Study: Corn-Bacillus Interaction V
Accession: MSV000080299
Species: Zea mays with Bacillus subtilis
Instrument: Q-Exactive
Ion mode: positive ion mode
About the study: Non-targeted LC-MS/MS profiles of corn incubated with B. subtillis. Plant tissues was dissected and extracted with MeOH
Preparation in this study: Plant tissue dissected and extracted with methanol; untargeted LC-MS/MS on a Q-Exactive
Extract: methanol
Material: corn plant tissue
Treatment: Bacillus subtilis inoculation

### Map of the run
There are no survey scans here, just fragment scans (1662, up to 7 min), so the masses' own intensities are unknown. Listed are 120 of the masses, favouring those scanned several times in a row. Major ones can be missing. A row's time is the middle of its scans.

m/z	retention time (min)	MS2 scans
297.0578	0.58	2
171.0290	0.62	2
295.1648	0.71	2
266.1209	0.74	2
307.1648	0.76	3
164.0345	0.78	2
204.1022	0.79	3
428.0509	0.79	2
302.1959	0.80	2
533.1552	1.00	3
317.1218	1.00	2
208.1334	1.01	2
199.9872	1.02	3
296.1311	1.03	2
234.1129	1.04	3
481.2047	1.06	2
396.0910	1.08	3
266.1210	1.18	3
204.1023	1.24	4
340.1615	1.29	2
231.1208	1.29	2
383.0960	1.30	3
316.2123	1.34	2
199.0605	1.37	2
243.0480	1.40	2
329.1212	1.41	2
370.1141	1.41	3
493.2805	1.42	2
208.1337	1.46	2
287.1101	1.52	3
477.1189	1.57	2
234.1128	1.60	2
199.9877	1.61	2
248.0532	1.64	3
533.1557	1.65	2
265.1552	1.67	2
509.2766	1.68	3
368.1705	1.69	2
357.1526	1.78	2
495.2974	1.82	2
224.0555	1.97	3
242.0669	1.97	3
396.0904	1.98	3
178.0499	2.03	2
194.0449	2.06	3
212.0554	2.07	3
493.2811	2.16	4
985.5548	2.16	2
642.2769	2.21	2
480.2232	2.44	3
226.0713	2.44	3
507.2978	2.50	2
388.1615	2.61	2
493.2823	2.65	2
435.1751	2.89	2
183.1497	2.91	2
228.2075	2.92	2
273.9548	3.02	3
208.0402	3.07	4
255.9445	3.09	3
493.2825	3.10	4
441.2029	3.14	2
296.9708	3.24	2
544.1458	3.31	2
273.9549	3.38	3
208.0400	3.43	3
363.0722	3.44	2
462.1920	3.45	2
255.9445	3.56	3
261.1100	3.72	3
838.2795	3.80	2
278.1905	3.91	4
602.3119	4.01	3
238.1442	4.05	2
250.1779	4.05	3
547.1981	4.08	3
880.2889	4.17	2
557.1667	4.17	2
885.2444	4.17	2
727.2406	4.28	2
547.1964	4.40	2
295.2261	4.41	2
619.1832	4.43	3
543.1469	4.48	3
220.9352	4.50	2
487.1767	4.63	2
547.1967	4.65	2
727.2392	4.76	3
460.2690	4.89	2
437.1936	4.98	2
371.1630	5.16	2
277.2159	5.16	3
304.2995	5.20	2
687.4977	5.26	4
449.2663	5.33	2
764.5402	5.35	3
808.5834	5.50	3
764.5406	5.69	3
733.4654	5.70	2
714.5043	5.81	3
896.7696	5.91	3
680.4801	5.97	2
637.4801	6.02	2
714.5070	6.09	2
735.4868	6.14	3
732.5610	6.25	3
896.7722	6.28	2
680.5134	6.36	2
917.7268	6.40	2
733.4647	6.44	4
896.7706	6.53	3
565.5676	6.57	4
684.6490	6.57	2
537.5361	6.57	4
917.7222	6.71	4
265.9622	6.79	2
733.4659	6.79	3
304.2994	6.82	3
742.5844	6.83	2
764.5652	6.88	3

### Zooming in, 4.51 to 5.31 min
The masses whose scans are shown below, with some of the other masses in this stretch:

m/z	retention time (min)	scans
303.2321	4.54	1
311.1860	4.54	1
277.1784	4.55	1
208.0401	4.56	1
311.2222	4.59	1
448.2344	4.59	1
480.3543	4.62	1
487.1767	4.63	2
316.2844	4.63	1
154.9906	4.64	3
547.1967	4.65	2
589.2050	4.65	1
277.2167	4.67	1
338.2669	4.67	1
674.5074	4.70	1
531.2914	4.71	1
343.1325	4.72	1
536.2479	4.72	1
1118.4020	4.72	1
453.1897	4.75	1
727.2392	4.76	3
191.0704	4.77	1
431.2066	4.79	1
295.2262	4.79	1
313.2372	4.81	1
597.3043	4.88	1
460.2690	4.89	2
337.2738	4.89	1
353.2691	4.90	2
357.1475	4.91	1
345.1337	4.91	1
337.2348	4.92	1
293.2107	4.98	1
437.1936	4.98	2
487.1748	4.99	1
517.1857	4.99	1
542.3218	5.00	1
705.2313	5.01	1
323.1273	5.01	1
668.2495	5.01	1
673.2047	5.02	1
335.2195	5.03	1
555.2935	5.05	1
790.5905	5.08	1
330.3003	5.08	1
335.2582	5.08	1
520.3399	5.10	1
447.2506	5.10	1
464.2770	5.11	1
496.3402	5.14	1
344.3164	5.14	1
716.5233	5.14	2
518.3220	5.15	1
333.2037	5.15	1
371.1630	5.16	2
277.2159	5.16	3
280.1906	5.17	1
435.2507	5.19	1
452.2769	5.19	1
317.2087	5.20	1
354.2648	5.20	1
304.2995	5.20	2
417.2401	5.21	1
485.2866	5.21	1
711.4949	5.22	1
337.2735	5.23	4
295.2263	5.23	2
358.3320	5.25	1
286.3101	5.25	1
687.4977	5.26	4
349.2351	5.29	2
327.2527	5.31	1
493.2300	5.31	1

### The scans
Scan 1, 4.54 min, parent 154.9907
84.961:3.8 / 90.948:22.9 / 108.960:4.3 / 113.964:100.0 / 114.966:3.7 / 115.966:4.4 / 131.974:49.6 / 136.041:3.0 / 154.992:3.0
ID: Reads as inorganic or metal-containing ion. (p = 0.80)

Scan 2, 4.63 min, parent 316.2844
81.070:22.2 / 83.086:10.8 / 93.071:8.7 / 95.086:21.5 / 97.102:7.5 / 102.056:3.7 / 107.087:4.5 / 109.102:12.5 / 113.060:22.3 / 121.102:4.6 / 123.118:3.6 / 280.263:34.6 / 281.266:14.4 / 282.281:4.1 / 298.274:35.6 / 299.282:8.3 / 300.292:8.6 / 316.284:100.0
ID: Ion C18H38NO3+, likely [M+H]+ of C18H37NO3; structure open. (p = 0.82).
Fragment ions: m/z 81.070 C6H9+ | m/z 83.086 C6H11+ | m/z 95.086 C7H11+ | m/z 97.102 C7H13+ | m/z 102.056 C4H8NO2+ | m/z 107.087 C8H11+ | m/z 113.060 C6H9O2+ | m/z 123.118 C9H15+ | m/z 280.263 C18H34NO+ (2 H2O lost) | m/z 298.274 C18H36NO2+ (H2O lost) | m/z 316.284 C18H38NO3+ (precursor)

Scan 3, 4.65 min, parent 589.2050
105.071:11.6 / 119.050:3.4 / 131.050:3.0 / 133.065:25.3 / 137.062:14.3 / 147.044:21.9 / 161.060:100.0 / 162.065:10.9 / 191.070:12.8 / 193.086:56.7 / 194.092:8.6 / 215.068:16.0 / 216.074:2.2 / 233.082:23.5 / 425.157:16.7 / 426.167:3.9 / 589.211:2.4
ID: Best ion formula, uncertain: C31H34NaO10+. (p = 0.58).
Fragment ions: m/z 133.065 C9H9O+ | m/z 147.044 C9H7O2+ | m/z 161.060 C10H9O2+ | m/z 191.070 C11H11O3+ | m/z 193.086 C11H13O3+ | m/z 215.068 C11H12NaO3+ | m/z 233.082 C13H13O4+ | m/z 589.211 C31H34NaO10+ (precursor)

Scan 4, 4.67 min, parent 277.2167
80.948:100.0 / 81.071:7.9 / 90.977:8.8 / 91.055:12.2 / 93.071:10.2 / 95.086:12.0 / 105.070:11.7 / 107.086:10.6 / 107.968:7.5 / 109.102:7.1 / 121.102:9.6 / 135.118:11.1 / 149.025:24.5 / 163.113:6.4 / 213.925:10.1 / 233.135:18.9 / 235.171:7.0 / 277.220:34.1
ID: Best ion formula, uncertain: C18H29O2+. Much of the strong signal is not assigned to this ion.

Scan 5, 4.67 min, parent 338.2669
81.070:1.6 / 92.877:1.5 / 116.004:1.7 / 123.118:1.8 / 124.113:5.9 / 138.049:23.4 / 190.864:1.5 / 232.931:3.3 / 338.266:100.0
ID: Comes out with scan 2, and the two masses fit one molecule, C18H37NO3, as [M+H]+ there and [M+Na]+ here. Without that clue: Low-mass fragments fit 124.113 C8H14N+, 123.118 C9H15+, 81.070 C6H9+.

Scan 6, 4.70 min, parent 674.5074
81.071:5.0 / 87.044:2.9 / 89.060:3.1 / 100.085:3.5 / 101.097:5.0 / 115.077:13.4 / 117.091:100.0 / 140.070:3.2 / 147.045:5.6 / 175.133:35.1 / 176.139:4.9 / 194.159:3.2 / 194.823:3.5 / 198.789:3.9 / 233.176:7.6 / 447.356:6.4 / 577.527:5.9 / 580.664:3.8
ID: Tentatively PPG (11), CC(O)COC(C)COC(C)COC(C)COC(C)COC(C)COC(C)COC(C)COC(C)COC(C)COC(C)CO (C33H68O12, [M+NH4]+). (p = 0.69). Class: Organooxygen compounds.
Fragment ions: m/z 81.071 C6H9+ | m/z 101.097 C6H13O+ | m/z 117.091 C6H13O2+ | m/z 175.133 C9H19O3+
Possible structures for C33H68O12 [M+NH4]+ (probability): PPG (11), CC(O)COC(C)COC(C)COC(C)COC(C)COC(C)COC(C)COC(C)COC(C)COC(C)COC(C)CO, p=0.69 | something else, p=0.31

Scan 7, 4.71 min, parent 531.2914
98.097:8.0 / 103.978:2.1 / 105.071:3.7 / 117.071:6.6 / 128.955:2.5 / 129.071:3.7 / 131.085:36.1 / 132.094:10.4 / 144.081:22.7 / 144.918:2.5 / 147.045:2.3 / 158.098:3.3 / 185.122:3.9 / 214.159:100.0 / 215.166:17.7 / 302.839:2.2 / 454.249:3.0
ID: Low-mass fragments fit 144.081 C10H10N+, 131.085 C10H11+, 117.071 C9H9+, 98.097 C6H12N+.

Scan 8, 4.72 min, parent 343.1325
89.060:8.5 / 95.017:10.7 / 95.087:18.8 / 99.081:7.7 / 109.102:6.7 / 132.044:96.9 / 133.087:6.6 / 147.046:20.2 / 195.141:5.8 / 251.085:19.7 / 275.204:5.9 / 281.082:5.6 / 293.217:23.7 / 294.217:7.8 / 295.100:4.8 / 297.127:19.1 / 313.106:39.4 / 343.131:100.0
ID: Neutral losses: CH2O2 to 297.127. Low-mass fragments fit 133.087 C6H13O3+, 109.102 C8H13+, 99.081 C6H11O+, 89.060 C4H9O2+.

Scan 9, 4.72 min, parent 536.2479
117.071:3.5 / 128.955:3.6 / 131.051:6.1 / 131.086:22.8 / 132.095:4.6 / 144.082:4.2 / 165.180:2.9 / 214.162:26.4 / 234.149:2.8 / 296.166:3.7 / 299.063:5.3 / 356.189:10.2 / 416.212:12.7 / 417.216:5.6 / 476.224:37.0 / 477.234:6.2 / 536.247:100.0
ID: Neutral losses: C2H4O2 to 476.224. Low-mass fragments fit 131.086 C10H11+, 117.071 C9H9+.

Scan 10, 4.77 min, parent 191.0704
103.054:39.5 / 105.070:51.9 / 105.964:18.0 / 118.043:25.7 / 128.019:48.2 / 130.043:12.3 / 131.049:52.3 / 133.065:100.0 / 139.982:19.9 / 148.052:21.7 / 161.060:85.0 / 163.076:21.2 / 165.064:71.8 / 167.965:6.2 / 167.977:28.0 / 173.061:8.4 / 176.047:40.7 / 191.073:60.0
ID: Neutral losses: CO to 163.076, CH2O to 161.060, C2H4O2 to 131.049, C3H2O3 to 105.070. Low-mass fragments fit 105.070 C8H9+, 103.054 C8H7+.

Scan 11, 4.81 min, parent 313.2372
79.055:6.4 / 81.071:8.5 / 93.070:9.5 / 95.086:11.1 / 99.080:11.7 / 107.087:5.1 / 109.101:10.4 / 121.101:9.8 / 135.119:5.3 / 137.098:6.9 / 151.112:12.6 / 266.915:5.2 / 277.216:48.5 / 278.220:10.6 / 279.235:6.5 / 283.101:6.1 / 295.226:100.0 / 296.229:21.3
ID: Ion C18H33O4+, likely [M+H]+ of C18H32O4; structure open. (p = 0.82).
Fragment ions: m/z 79.055 C6H7+ | m/z 81.071 C6H9+ | m/z 93.070 C7H9+ | m/z 95.086 C7H11+ | m/z 99.080 C6H11O+ | m/z 109.101 C8H13+ | m/z 121.101 C9H13+ | m/z 151.112 C10H15O+ | m/z 277.216 C18H29O2+ (2 H2O lost) | m/z 295.226 C18H31O3+ (H2O lost)

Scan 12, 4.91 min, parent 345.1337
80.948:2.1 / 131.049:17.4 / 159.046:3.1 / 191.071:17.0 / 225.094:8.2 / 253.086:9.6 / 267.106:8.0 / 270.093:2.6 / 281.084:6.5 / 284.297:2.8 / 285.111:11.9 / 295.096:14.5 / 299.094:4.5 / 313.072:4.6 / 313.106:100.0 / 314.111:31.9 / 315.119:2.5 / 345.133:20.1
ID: Neutral losses: CH4O to 313.106, C2H4O2 to 285.111.

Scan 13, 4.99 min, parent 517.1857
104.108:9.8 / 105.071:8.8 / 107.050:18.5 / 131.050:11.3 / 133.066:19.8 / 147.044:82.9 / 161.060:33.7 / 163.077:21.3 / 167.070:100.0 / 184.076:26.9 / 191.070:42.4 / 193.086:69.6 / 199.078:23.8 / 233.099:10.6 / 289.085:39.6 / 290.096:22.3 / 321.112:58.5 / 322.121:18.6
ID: Ion C30H29O8+, likely [M+H]+ of C30H28O8; structure open. (p = 0.79).
Fragment ions: m/z 105.071 C8H9+ | m/z 107.050 C7H7O+ | m/z 131.050 C9H7O+ | m/z 133.066 C9H9O+ | m/z 147.044 C9H7O2+ | m/z 161.060 C10H9O2+ | m/z 167.070 C9H11O3+ | m/z 191.070 C11H11O3+ | m/z 193.086 C11H13O3+ | m/z 289.085 C19H13O3+ | m/z 321.112 C20H17O4+ | m/z 322.121 C20H18O4+•

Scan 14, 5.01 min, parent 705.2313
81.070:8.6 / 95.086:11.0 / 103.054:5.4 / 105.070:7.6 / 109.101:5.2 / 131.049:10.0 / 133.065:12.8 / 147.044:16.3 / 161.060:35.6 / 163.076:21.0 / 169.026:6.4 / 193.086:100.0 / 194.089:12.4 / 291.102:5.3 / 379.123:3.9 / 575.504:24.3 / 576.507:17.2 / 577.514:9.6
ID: Ion C39H38NaO11+, likely [M+Na]+ of C39H38O11; structure open. (p = 0.93).
Fragment ions: m/z 81.070 C6H9+ | m/z 95.086 C7H11+ | m/z 103.054 C8H7+ | m/z 105.070 C8H9+ | m/z 109.101 C8H13+ | m/z 131.049 C9H7O+ | m/z 133.065 C9H9O+ | m/z 147.044 C9H7O2+ | m/z 161.060 C10H9O2+ | m/z 163.076 C10H11O2+ | m/z 169.026 C9H6NaO2+ | m/z 193.086 C11H13O3+ | m/z 291.102 C19H15O3+

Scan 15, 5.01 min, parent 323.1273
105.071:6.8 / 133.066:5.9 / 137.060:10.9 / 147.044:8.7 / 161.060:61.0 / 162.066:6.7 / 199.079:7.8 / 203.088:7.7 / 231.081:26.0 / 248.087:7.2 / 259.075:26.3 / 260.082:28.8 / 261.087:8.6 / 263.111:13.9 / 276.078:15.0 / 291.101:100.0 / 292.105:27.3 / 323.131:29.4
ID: Composition C20H19O4+; not identified further. (p = 1.00).
Fragment ions: m/z 105.071 C8H9+ | m/z 137.060 C8H9O2+ | m/z 147.044 C9H7O2+ | m/z 161.060 C10H9O2+ | m/z 231.081 C17H11O+ (C3H8O3 lost) | m/z 259.075 C18H11O2+ | m/z 260.082 C18H12O2+• | m/z 276.078 C18H12O3+• | m/z 291.101 C19H15O3+ (CH4O lost) | m/z 323.131 C20H19O4+ (precursor)

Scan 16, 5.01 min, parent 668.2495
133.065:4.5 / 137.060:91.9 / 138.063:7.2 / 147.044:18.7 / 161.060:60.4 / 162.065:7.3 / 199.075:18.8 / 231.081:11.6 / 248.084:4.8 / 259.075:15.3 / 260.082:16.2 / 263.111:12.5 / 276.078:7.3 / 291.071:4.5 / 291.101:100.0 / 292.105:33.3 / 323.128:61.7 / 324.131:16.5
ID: Ion C38H38NO10+, likely [M+NH4]+ of C38H34O10; structure open. (p = 0.97). Class: 2-arylbenzofuran flavonoids.
Fragment ions: m/z 133.065 C9H9O+ | m/z 137.060 C8H9O2+ | m/z 147.044 C9H7O2+ | m/z 161.060 C10H9O2+ | m/z 199.075 C13H11O2+ | m/z 231.081 C17H11O+ | m/z 259.075 C18H11O2+ | m/z 260.082 C18H12O2+• | m/z 291.071 C11H15O9+ | m/z 291.101 C19H15O3+ | m/z 323.128 C20H19O4+
Possible structures for C38H34O10 [M+NH4]+ (probability): COc1cc(C2Oc3c(OC)cc(C=CCOC(=O)C=Cc4ccc(O)cc4)cc3C2COC(=O)C=Cc2ccc(O)cc2)ccc1O (in silico), p=0.16 | COc1cc(C2Oc3c(ccc(C=CCOC(=O)C=Cc4ccc(O)cc4)c3OC)C2COC(=O)C=Cc2ccc(O)cc2)ccc1O (in silico), p=0.03 | something else, p=0.81

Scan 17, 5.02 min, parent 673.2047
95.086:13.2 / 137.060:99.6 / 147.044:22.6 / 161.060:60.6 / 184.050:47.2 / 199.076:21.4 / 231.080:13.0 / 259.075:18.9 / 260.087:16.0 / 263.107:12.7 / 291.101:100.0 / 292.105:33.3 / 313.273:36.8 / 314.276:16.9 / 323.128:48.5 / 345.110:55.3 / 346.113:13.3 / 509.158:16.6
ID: Elutes with scan 16, and together they fit one molecule, C38H34O10, as [M+NH4]+ there and [M+Na]+ here. That would make the ion C38H34NaO10+.
Fragment ions: m/z 95.086 C7H11+ | m/z 137.060 C8H9O2+ | m/z 147.044 C9H7O2+ | m/z 161.060 C10H9O2+ | m/z 184.050 C10H9NaO2+• | m/z 199.076 C13H11O2+ | m/z 231.080 C17H11O+ | m/z 259.075 C18H11O2+ | m/z 263.107 C18H15O2+ | m/z 291.101 C19H15O3+ | m/z 345.110 C20H18NaO4+
Possible structures for C38H34O10 [M+Na]+ (probability): COc1cc(C2Oc3c(OC)cc(C=CCOC(=O)C=Cc4ccc(O)cc4)cc3C2COC(=O)C=Cc2ccc(O)cc2)ccc1O (in silico), p=0.11 | COc1cc(C2Oc3c(ccc(C=CCOC(=O)C=Cc4ccc(O)cc4)c3OC)C2COC(=O)C=Cc2ccc(O)cc2)ccc1O (in silico), p=0.03 | something else, p=0.86

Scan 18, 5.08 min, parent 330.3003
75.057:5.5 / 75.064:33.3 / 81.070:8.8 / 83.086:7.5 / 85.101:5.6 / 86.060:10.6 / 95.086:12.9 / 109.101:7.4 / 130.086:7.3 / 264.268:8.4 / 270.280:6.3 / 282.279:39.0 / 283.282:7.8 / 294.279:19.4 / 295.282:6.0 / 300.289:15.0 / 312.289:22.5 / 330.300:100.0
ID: Composition C19H40NO3+; not identified further. (p = 0.99).
Fragment ions: m/z 81.070 C6H9+ | m/z 83.086 C6H11+ | m/z 85.101 C6H13+ | m/z 86.060 C4H8NO+ | m/z 95.086 C7H11+ | m/z 109.101 C8H13+ | m/z 130.086 C6H12NO2+ | m/z 264.268 C18H34N+ | m/z 270.280 C17H36NO+ (C2H4O2 lost) | m/z 282.279 C18H36NO+ (CH4O2 lost) | m/z 294.279 C19H36NO+ (2 H2O lost) | m/z 300.289 C18H38NO2+ (CH2O lost) | m/z 312.289 C19H38NO2+ (H2O lost) | m/z 330.300 C19H40NO3+ (precursor)

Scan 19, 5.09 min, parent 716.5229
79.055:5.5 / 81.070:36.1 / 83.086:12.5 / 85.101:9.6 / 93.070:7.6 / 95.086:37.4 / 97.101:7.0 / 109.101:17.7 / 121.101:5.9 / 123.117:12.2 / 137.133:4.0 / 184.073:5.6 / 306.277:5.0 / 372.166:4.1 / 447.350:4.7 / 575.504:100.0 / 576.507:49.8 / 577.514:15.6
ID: Composition C39H75NO8P+; not identified further. (p = 1.00).
Fragment ions: m/z 79.055 C6H7+ | m/z 81.070 C6H9+ | m/z 83.086 C6H11+ | m/z 85.101 C6H13+ | m/z 93.070 C7H9+ | m/z 95.086 C7H11+ | m/z 97.101 C7H13+ | m/z 109.101 C8H13+ | m/z 121.101 C9H13+ | m/z 123.117 C9H15+ | m/z 137.133 C10H17+ | m/z 184.073 C5H15NO4P+ | m/z 575.504 C37H67O4+

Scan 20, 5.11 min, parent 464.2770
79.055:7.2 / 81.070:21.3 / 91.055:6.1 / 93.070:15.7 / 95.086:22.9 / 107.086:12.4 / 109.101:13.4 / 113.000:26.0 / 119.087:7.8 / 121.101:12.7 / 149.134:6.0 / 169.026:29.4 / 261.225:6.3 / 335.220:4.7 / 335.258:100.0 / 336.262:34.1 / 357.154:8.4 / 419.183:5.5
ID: Ion C22H43NO7P+, likely [M+NH4]+ of C22H39O7P; structure open. (p = 0.96).
Fragment ions: m/z 79.055 C6H7+ | m/z 81.070 C6H9+ | m/z 91.055 C7H7+ | m/z 93.070 C7H9+ | m/z 95.086 C7H11+ | m/z 107.086 C8H11+ | m/z 109.101 C8H13+ | m/z 113.000 CH6O4P+ | m/z 121.101 C9H13+ | m/z 169.026 C4H10O5P+ | m/z 335.220 C20H31O4+ | m/z 335.258 C21H35O3+
Possible structures for C22H39O7P [M+NH4]+ (probability): CCC=CCC=CCC=CCCCCCCCC(=O)OCC(O)COP(=O)(O)OC (in silico), p=0.16 | CCC=CCC=CCC=CCCCCCCCC(=O)OC(CO)COP(=O)(O)OC (in silico), p=0.03 | something else, p=0.81

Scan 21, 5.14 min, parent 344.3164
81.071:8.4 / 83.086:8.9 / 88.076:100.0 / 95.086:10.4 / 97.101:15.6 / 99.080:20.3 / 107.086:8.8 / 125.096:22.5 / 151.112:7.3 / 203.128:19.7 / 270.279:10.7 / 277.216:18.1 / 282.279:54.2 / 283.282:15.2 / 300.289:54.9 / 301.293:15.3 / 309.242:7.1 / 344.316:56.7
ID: Composition C20H42NO3+; not identified further. (p = 0.99).
Fragment ions: m/z 81.071 C6H9+ | m/z 83.086 C6H11+ | m/z 88.076 C4H10NO+ | m/z 95.086 C7H11+ | m/z 97.101 C7H13+ | m/z 99.080 C6H11O+ | m/z 107.086 C8H11+ | m/z 125.096 C8H13O+ | m/z 151.112 C10H15O+ | m/z 270.279 C17H36NO+ (C3H6O2 lost) | m/z 282.279 C18H36NO+ (C2H6O2 lost) | m/z 300.289 C18H38NO2+ (C2H4O lost) | m/z 344.316 C20H42NO3+ (precursor)

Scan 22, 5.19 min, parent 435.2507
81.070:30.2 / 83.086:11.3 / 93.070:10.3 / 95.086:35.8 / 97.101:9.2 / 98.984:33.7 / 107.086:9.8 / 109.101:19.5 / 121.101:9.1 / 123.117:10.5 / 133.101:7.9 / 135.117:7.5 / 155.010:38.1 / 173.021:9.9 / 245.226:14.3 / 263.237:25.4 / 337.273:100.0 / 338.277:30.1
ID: A weak lead: LPA 18:2, C21H39O7P, [M+H]+. (p = 0.57).
Fragment ions: m/z 81.070 C6H9+ | m/z 83.086 C6H11+ | m/z 93.070 C7H9+ | m/z 95.086 C7H11+ | m/z 97.101 C7H13+ | m/z 98.984 H4O4P+ | m/z 107.086 C8H11+ | m/z 109.101 C8H13+ | m/z 121.101 C9H13+ | m/z 123.117 C9H15+ | m/z 133.101 C10H13+ | m/z 135.117 C10H15+ | m/z 155.010 C3H8O5P+ | m/z 173.021 C3H10O6P+ | m/z 245.226 C18H29+ | m/z 263.237 C18H31O+ | m/z 337.273 C21H37O3+ (H3PO4 lost)

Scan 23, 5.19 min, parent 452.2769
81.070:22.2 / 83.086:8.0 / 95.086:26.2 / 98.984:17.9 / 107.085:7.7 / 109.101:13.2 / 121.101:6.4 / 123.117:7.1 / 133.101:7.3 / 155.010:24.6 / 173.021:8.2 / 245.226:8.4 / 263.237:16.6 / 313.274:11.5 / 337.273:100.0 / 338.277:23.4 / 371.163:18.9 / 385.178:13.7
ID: Comes out with scan 22, and together they fit one molecule, C21H39O7P, as [M+H]+ there and [M+NH4]+ here. That would make the ion C21H43NO7P+.
Fragment ions: m/z 81.070 C6H9+ | m/z 83.086 C6H11+ | m/z 95.086 C7H11+ | m/z 98.984 H4O4P+ | m/z 107.085 C8H11+ | m/z 109.101 C8H13+ | m/z 121.101 C9H13+ | m/z 123.117 C9H15+ | m/z 133.101 C10H13+ | m/z 155.010 C3H8O5P+ | m/z 173.021 C3H10O6P+ | m/z 245.226 C18H29+ | m/z 263.237 C18H31O+ | m/z 313.274 C19H37O3+

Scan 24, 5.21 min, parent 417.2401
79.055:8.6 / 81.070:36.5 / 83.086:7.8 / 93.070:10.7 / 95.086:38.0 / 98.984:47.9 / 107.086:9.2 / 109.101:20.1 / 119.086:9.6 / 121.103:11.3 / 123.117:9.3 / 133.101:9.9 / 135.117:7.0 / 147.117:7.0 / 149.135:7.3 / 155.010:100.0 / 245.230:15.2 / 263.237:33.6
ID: Comes out with scan 22, and together they fit one molecule, C21H39O7P, as [M+H]+ there and [M+H-H2O]+ here. The ion is then C21H38O6P+.
Fragment ions: m/z 79.055 C6H7+ | m/z 81.070 C6H9+ | m/z 83.086 C6H11+ | m/z 93.070 C7H9+ | m/z 95.086 C7H11+ | m/z 98.984 H4O4P+ | m/z 107.086 C8H11+ | m/z 109.101 C8H13+ | m/z 119.086 C9H11+ | m/z 123.117 C9H15+ | m/z 133.101 C10H13+ | m/z 135.117 C10H15+ | m/z 147.117 C11H15+ | m/z 155.010 C3H8O5P+ | m/z 263.237 C18H31O+
Possible structures for C21H37O6P [M+H]+ (probability): CPA(18:2(9Z,12Z)/0:0), CCCCCC=CCC=CCCCCCCCC(=O)OCC1COP(=O)(O)O1, p=0.43 | something else, p=0.57

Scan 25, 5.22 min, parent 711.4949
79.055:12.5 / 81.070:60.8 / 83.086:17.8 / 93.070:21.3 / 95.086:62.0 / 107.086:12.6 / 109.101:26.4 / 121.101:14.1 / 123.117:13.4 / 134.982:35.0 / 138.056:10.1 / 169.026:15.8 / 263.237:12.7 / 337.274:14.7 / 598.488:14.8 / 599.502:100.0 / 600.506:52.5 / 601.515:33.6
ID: [M+H]+ of C40H71O8P; a weak lead is CCCCCC=CCC=CCCCCCCCC(=O)OCC(COP(=O)(O)OC)OC(=O)CCCCCCCC=CCC=CCCCCC or something close to it. (p = 0.55).
Fragment ions: m/z 79.055 C6H7+ | m/z 81.070 C6H9+ | m/z 83.086 C6H11+ | m/z 93.070 C7H9+ | m/z 95.086 C7H11+ | m/z 107.086 C8H11+ | m/z 109.101 C8H13+ | m/z 121.101 C9H13+ | m/z 123.117 C9H15+ | m/z 169.026 C4H10O5P+ | m/z 263.237 C18H31O+ | m/z 337.274 C21H37O3+ | m/z 599.502 C39H67O4+

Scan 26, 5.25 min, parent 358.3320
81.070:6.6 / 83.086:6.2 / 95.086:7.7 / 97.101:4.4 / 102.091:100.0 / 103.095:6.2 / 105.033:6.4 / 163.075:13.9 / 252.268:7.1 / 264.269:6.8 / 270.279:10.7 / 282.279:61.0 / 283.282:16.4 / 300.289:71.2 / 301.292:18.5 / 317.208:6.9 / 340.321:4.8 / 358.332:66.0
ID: Ion C21H44NO3+, likely [M+H]+ of C21H43NO3; structure open. (p = 0.77).
Fragment ions: m/z 81.070 C6H9+ | m/z 83.086 C6H11+ | m/z 95.086 C7H11+ | m/z 97.101 C7H13+ | m/z 102.091 C5H12NO+ | m/z 252.268 C17H34N+ | m/z 264.269 C18H34N+ | m/z 270.279 C17H36NO+ (C4H8O2 lost) | m/z 282.279 C18H36NO+ (C3H8O2 lost) | m/z 300.289 C18H38NO2+ (C3H6O lost) | m/z 340.321 C21H42NO2+ (H2O lost) | m/z 358.332 C21H44NO3+ (precursor)

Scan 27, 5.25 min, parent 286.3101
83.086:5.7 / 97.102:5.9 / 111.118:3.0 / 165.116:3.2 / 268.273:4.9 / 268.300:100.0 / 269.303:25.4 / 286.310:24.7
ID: [M+H]+ of C18H39NO; a weak lead is 1-aminooctadecan-4-ol, CCCCCCCCCCCCCCC(O)CCCN or something close to it. (p = 0.53).
Fragment ions: m/z 83.086 C6H11+ | m/z 97.102 C7H13+ | m/z 268.300 C18H38N+ (H2O lost) | m/z 286.310 C18H40NO+ (precursor)

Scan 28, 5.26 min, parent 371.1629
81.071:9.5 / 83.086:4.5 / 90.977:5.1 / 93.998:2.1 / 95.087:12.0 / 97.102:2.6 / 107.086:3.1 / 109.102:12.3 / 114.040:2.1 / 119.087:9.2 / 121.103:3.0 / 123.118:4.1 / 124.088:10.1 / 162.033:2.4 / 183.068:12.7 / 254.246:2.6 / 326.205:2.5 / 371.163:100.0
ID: Best ion formula, uncertain: C20H28KO4+.

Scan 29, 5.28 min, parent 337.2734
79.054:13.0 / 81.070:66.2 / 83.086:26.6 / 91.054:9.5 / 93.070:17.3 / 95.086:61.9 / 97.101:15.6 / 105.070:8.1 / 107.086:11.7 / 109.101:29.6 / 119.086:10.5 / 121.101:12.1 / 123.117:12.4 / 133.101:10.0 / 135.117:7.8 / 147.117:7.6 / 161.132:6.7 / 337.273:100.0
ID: A weak lead: MG 18:2, C21H38O4, [M+H-H2O]+. (p = 0.58).
Fragment ions: m/z 79.054 C6H7+ | m/z 81.070 C6H9+ | m/z 83.086 C6H11+ | m/z 91.054 C7H7+ | m/z 93.070 C7H9+ | m/z 95.086 C7H11+ | m/z 97.101 C7H13+ | m/z 105.070 C8H9+ | m/z 107.086 C8H11+ | m/z 109.101 C8H13+ | m/z 119.086 C9H11+ | m/z 121.101 C9H13+ | m/z 123.117 C9H15+ | m/z 133.101 C10H13+ | m/z 135.117 C10H15+ | m/z 147.117 C11H15+ | m/z 161.132 C12H17+ | m/z 337.273 C21H37O3+ (precursor)

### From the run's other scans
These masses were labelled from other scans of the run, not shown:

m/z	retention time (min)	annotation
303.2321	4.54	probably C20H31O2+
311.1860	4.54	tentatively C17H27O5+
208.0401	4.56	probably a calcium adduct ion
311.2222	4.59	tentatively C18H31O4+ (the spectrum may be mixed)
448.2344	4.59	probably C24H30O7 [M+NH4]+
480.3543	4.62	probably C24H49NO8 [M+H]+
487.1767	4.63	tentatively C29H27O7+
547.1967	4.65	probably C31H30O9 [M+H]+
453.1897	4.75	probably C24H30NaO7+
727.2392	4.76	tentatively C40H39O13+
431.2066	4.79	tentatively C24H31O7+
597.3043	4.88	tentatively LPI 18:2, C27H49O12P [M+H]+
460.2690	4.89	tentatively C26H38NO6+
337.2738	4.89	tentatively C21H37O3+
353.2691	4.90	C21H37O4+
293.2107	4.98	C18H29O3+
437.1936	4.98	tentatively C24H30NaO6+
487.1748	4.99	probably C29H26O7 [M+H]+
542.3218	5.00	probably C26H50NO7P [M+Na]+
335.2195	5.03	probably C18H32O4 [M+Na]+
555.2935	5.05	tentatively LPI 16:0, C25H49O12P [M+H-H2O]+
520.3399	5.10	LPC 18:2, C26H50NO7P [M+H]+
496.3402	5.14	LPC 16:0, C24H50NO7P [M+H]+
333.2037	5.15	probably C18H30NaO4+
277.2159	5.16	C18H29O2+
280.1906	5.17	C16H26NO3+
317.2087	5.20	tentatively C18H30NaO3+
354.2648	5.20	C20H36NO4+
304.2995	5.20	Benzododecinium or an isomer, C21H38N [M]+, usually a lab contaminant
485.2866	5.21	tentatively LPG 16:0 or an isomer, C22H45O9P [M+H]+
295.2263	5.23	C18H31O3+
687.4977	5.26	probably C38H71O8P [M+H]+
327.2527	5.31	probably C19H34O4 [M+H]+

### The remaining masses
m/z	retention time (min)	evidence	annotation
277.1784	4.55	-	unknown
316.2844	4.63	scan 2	probably C18H37NO3 [M+H]+
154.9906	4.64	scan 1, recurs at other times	probably an inorganic or metal-containing ion (perhaps background, or a peak's tail)
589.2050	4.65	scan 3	tentatively C31H34NaO10+
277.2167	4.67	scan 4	tentatively C18H29O2+ (the spectrum may be mixed)
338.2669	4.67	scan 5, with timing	probably [M+Na]+ of the molecule that gives 316.2844 (C18H37NO3)
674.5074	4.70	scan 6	tentatively PPG (11), C33H68O12 [M+NH4]+, usually a lab contaminant
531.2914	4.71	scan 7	unknown
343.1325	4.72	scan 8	unknown
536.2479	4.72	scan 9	unknown
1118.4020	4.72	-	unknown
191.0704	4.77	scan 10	unknown
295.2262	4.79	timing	probably [M+H-H2O]+ of the molecule that gives 313.2372 (C18H32O4)
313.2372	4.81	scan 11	probably C18H32O4 [M+H]+
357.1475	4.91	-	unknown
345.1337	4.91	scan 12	unknown
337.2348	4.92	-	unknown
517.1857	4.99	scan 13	probably C30H28O8 [M+H]+
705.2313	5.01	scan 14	probably C39H38O11 [M+Na]+
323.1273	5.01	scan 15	C20H19O4+
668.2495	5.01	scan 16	probably C38H34O10 [M+NH4]+
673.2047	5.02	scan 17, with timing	probably [M+Na]+ of the molecule that gives 668.2495 (C38H34O10)
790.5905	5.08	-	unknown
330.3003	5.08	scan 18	C19H40NO3+
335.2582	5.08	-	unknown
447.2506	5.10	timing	probably [M+H]+ of the molecule that gives 464.2770 (C22H39O7P)
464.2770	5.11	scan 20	probably C22H39O7P [M+NH4]+
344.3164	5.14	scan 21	C20H42NO3+
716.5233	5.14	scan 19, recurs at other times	C39H75NO8P+ (perhaps background, or a peak's tail)
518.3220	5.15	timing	probably [M+Na]+ of the molecule that gives 496.3402 (LPC 16:0)
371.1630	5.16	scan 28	tentatively C20H28KO4+
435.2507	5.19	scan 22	tentatively LPA 18:2, C21H39O7P [M+H]+
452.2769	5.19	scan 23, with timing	probably [M+NH4]+ of the molecule that gives 435.2507 (tentatively LPA 18:2)
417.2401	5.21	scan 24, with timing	probably [M+H-H2O]+ of the molecule that gives 435.2507 (tentatively LPA 18:2)
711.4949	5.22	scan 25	tentatively CCCCCC=CCC=CCCCCCCCC(=O)OCC(COP(=O)(O)OC)OC(=O)CCCCCCCC=CCC=CCCCCC or an isomer, C40H71O8P [M+H]+
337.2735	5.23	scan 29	tentatively MG 18:2, C21H38O4 [M+H-H2O]+
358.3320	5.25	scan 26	probably C21H43NO3 [M+H]+
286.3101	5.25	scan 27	tentatively 1-aminooctadecan-4-ol or an isomer, C18H39NO [M+H]+
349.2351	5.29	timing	probably [M+Na]+ of the molecule that gives 327.2527 (C19H34O4)
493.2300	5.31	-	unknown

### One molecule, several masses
- At 4.63 min, 2 masses probably come from one molecule, C18H37NO3: 316.2844 [M+H]+ and 338.2669 [M+Na]+.
- At 4.81 min, 2 masses probably come from one molecule, C18H32O4: 313.2372 [M+H]+ and 295.2262 [M+H-H2O]+.
- At 5.01 min, 2 masses probably come from one molecule, C38H34O10: 668.2495 [M+NH4]+ and 673.2047 [M+Na]+.
- At 5.11 min, 2 masses probably come from one molecule, C22H39O7P: 464.2770 [M+NH4]+ and 447.2506 [M+H]+.
- At 5.14 min, 2 masses probably come from one molecule, LPC 16:0 (C24H50NO7P): 496.3402 [M+H]+ and 518.3220 [M+Na]+.
- At 5.19 min, 3 masses probably come from one molecule, tentatively LPA 18:2 (C21H39O7P): 435.2507 [M+H]+, 452.2769 [M+NH4]+ and 417.2401 [M+H-H2O]+.
- At 5.31 min, 2 masses probably come from one molecule, C19H34O4: 327.2527 [M+H]+ and 349.2351 [M+Na]+.